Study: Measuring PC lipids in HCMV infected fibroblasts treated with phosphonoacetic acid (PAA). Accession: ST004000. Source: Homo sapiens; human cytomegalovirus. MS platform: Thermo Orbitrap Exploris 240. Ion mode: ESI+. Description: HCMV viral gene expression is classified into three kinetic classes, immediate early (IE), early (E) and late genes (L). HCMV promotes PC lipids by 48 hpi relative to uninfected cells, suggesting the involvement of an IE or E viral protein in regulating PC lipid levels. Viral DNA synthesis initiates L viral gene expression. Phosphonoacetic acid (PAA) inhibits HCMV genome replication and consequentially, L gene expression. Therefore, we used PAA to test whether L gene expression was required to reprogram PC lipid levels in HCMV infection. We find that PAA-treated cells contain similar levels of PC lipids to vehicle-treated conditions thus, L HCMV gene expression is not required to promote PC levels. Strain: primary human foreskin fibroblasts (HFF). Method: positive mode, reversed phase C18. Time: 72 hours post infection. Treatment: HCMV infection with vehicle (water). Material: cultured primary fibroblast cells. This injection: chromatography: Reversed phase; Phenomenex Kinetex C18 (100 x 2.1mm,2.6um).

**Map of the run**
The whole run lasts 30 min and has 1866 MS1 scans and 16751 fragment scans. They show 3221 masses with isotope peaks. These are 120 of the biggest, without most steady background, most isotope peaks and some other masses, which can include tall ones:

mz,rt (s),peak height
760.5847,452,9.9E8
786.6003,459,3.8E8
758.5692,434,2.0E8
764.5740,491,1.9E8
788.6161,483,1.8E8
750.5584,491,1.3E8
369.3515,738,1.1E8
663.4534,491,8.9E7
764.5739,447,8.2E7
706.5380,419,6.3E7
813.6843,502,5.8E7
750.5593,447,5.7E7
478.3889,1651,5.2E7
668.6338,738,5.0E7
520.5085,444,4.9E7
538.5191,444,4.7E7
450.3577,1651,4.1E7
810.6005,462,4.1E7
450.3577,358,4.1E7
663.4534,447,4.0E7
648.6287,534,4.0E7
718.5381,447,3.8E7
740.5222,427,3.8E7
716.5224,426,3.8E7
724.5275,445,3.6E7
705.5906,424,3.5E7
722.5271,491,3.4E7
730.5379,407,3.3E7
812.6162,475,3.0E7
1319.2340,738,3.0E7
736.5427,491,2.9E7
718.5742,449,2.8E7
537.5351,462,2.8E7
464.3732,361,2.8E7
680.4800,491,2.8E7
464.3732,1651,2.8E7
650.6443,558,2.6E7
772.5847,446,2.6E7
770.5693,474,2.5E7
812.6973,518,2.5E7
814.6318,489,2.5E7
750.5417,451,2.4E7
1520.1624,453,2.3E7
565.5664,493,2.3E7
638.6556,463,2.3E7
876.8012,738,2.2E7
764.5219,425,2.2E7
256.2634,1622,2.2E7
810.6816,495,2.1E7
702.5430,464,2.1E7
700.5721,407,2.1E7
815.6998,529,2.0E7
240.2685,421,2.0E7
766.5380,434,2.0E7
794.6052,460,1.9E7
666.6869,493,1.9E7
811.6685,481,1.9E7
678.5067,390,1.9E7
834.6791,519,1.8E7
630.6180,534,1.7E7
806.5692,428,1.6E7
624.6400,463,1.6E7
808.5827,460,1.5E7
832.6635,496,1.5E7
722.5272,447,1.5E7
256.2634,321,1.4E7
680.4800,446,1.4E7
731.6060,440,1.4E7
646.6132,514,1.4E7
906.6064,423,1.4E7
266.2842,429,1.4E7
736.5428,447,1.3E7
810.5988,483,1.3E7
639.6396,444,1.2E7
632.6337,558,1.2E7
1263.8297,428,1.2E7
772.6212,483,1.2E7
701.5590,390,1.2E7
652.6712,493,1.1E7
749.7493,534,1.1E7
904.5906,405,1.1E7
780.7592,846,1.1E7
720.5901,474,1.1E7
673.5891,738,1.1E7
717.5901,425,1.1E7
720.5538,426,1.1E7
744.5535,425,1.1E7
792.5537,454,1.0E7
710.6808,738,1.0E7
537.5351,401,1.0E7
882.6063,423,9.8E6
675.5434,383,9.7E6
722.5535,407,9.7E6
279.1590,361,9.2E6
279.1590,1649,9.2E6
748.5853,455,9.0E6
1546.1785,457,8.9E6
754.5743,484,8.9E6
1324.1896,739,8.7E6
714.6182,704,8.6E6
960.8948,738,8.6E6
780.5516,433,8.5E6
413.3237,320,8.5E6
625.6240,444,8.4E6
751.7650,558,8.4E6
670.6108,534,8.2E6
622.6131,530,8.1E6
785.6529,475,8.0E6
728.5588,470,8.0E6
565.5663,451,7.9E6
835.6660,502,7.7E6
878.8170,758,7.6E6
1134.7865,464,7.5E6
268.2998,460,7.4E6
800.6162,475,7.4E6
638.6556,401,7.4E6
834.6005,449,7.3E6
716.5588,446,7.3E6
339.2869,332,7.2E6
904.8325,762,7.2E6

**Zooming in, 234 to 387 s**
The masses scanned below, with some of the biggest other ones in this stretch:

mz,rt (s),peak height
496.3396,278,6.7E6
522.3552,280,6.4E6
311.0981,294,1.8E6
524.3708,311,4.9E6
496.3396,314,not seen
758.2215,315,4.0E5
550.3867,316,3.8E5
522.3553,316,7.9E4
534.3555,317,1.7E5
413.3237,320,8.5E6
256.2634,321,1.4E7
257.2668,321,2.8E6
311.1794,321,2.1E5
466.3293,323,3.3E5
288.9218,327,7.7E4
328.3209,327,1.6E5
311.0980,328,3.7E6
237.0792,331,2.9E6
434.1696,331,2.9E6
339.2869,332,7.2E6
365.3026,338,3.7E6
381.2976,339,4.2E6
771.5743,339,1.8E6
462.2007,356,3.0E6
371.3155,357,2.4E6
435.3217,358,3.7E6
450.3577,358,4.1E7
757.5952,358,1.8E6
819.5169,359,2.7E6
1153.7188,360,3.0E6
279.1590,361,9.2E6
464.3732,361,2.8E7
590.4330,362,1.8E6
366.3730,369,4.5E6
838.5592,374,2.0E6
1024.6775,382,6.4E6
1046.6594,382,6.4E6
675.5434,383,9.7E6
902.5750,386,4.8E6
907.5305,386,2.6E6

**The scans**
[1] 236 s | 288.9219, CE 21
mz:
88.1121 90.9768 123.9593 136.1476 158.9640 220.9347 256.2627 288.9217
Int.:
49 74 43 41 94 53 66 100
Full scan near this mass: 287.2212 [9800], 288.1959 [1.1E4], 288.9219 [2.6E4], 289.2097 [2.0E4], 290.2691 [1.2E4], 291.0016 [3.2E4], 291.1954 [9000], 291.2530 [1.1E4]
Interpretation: Reads as inorganic or metal-containing ion.

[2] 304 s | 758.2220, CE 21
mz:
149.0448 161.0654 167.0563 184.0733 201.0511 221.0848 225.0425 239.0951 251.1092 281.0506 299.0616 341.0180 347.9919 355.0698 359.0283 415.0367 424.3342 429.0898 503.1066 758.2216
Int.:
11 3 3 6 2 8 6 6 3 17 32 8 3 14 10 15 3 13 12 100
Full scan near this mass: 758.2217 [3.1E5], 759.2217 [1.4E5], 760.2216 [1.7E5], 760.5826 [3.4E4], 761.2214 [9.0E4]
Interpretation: No confident formula. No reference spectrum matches.

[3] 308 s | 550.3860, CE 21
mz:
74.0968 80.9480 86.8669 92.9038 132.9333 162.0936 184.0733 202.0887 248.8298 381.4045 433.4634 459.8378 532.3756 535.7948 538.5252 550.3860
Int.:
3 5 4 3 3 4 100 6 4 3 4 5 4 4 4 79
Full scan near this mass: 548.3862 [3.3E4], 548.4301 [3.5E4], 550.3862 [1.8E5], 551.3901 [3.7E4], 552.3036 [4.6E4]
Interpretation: Probably LPC 20:1, C28H56NO7P, as [M+H]+. This scan alone may not settle the call.
Peak formulas, by exact mass:
- 550.3860 C28H57NO7P+ (precursor)
- 532.3756 C28H55NO6P+ (H2O lost)
- 184.0733 C5H15NO4P+

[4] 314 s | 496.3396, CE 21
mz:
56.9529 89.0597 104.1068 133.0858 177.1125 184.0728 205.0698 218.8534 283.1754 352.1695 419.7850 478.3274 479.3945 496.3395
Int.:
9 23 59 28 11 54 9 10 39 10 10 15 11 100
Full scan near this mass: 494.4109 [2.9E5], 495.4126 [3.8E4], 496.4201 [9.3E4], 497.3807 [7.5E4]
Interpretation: [M+H]+ of LPC 16:0, C24H50NO7P (rule-based lipid annotation). Branching and the place of the chain on the backbone are not determined.
Peak formulas, by exact mass:
- 496.3395 C24H51NO7P+ (precursor)
- 184.0728 C5H15NO4P+
- 104.1068 C5H14NO+

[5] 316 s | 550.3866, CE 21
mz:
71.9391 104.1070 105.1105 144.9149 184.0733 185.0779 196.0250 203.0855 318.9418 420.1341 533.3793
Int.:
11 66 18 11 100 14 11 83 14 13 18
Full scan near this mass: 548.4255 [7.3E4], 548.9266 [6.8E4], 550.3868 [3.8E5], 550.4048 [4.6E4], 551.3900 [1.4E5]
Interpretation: LPC 20:1, C28H56NO7P, [M+H]+; lysophosphatidylcholine by its class-specific fragments.
Peak formulas, by exact mass:
- 203.0855 C16H11+
- 184.0733 C5H15NO4P+
- 104.1070 C5H14NO+

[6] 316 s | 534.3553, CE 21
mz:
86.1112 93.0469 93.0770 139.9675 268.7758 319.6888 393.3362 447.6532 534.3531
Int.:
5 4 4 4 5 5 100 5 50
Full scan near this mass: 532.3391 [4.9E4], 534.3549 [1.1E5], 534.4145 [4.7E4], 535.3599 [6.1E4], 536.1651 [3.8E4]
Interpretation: Level 3: LPE 22:2 | C27H52NO7P | [M+H]+.
Peak formulas, by exact mass:
- 534.3531 C27H53NO7P+ (precursor)
- 393.3362 C25H45O3+ (C2H8NO4P lost)

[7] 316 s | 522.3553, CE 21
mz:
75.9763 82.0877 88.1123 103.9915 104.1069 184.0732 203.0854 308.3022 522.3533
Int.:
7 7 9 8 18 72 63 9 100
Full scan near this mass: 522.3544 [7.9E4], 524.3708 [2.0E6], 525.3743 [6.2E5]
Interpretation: Lipid: LPC 18:1 (C26H52NO7P, [M+H]+). Double-bond position and branching are not determined.
Peak formulas, by exact mass:
- 522.3533 C26H53NO7P+ (precursor)
- 203.0854 C16H11+
- 184.0732 C5H15NO4P+
- 104.1069 C5H14NO+
- 88.1123 C5H14N+

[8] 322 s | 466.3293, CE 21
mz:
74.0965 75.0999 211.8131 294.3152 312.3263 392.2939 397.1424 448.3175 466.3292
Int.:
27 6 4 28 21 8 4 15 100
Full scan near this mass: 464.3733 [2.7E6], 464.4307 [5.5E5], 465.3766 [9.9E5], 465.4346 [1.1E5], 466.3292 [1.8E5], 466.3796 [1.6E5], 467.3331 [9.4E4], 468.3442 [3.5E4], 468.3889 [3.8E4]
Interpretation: Ion C23H49NO6P+, likely [M+H]+ of C23H48NO6P; structure open. Likely class: Glycerophospholipids.
Peak formulas, by exact mass:
- 466.3292 C23H49NO6P+ (precursor)
- 448.3175 C23H47NO5P+ (H2O lost)
- 312.3263 C20H42NO+ (C3H7O5P lost)
- 294.3152 C20H40N+ (C3H9O6P lost)
- 74.0965 C4H12N+

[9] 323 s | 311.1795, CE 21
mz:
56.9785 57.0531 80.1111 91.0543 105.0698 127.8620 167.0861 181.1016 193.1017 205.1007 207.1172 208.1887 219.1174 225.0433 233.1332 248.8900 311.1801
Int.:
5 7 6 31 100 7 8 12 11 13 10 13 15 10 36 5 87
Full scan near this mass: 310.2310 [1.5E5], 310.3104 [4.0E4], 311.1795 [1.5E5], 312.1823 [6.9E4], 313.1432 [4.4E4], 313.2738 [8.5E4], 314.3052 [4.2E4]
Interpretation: Neutral losses: C6H6 to 233.1332. No confident formula. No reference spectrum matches.

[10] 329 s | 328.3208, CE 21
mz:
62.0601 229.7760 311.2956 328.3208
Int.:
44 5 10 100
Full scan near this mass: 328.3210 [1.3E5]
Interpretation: [M+H]+ of C20H41NO2; a weak lead is NAE 18:0, CCCCCCCCCCCCCCCCCC(=O)NCCO or something close to it. Likely class: Organonitrogen compounds.
Possible structures for C20H41NO2 [M+H]+ (probability):
- NAE 18:0, CCCCCCCCCCCCCCCCCC(=O)NCCO, p=0.41
- something else, p=0.59
Peak formulas, by exact mass:
- 328.3208 C20H42NO2+ (precursor)
- 62.0601 C2H8NO+

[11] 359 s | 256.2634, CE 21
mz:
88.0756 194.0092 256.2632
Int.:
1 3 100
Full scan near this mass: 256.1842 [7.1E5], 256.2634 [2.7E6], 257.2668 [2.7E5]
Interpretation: Ion formula C16H34NO+; adduct and structure open. Possibly formed in the source.

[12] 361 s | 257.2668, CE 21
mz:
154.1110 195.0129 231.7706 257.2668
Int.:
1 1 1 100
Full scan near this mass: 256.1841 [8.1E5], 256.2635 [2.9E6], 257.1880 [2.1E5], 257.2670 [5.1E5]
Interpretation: Ion formula probably C16H34NO+. What was isolated is the M+1 isotope of that ion.

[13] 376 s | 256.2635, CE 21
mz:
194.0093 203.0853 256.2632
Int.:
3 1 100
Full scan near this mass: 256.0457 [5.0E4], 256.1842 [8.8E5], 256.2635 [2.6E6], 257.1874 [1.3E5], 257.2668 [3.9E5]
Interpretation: Ion formula C16H34NO+; adduct and structure open. This scan alone may not settle the call.

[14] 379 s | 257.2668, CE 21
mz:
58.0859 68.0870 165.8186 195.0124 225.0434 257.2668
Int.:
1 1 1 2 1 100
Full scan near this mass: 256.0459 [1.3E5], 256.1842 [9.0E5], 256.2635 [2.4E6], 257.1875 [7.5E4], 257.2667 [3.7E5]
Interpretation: Ion formula probably C16H34NO+. What was isolated is the M+1 isotope of that ion.

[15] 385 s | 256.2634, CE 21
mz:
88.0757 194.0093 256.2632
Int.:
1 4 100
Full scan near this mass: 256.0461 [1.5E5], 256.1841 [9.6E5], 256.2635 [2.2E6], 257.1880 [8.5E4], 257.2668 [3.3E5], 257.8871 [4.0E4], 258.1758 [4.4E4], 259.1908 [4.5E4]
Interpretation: Ion formula probably C16H34NO+. This scan alone may not settle the call.

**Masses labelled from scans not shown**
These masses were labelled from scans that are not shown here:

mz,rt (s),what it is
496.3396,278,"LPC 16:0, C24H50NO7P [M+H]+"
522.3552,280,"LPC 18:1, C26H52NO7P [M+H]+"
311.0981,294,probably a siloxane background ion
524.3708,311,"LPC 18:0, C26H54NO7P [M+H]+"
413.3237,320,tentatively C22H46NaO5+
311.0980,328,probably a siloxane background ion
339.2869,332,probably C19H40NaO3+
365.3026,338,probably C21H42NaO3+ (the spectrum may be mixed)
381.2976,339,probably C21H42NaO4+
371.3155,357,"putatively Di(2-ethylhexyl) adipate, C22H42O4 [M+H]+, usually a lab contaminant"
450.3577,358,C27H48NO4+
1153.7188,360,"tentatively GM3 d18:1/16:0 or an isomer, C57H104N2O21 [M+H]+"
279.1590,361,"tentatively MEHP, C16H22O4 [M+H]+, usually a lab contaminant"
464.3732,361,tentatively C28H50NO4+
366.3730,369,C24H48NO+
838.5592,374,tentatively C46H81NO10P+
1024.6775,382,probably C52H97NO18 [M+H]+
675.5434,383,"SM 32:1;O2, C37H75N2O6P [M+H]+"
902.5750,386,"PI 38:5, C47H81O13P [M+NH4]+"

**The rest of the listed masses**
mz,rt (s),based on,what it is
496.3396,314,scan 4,"LPC 16:0, C24H50NO7P [M+H]+ (not in the survey scan, so doubtful)"
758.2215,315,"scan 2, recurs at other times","unknown (perhaps background, or a peak's tail)"
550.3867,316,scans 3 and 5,"likely LPC 20:1, C28H56NO7P [M+H]+"
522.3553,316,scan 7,"LPC 18:1, C26H52NO7P [M+H]+"
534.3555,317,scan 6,"LPE 22:2, C27H52NO7P [M+H]+"
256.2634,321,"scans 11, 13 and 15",probably C16H34NO+
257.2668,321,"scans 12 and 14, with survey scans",probably an isotope peak of 256.2634
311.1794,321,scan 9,unknown
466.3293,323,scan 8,probably C23H48NO6P [M+H]+
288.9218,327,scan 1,probably an inorganic or metal-containing ion
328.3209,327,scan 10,"tentatively NAE 18:0 or an isomer, C20H41NO2 [M+H]+"
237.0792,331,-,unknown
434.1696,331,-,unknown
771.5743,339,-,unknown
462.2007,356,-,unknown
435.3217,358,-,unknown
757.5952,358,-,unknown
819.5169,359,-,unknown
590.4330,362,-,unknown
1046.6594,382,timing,probably [M+Na]+ of the molecule that gives 1024.6775 (C52H97NO18)
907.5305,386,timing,probably [M+Na]+ of the molecule that gives 902.5750 (PI 38:5)

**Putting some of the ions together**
- At 382 s, 2 masses probably come from one molecule, C52H97NO18: 1024.6775 [M+H]+ and 1046.6594 [M+Na]+.
- At 386 s, 2 masses probably come from one molecule, PI 38:5 (C47H81O13P): 902.5750 [M+NH4]+ and 907.5305 [M+Na]+.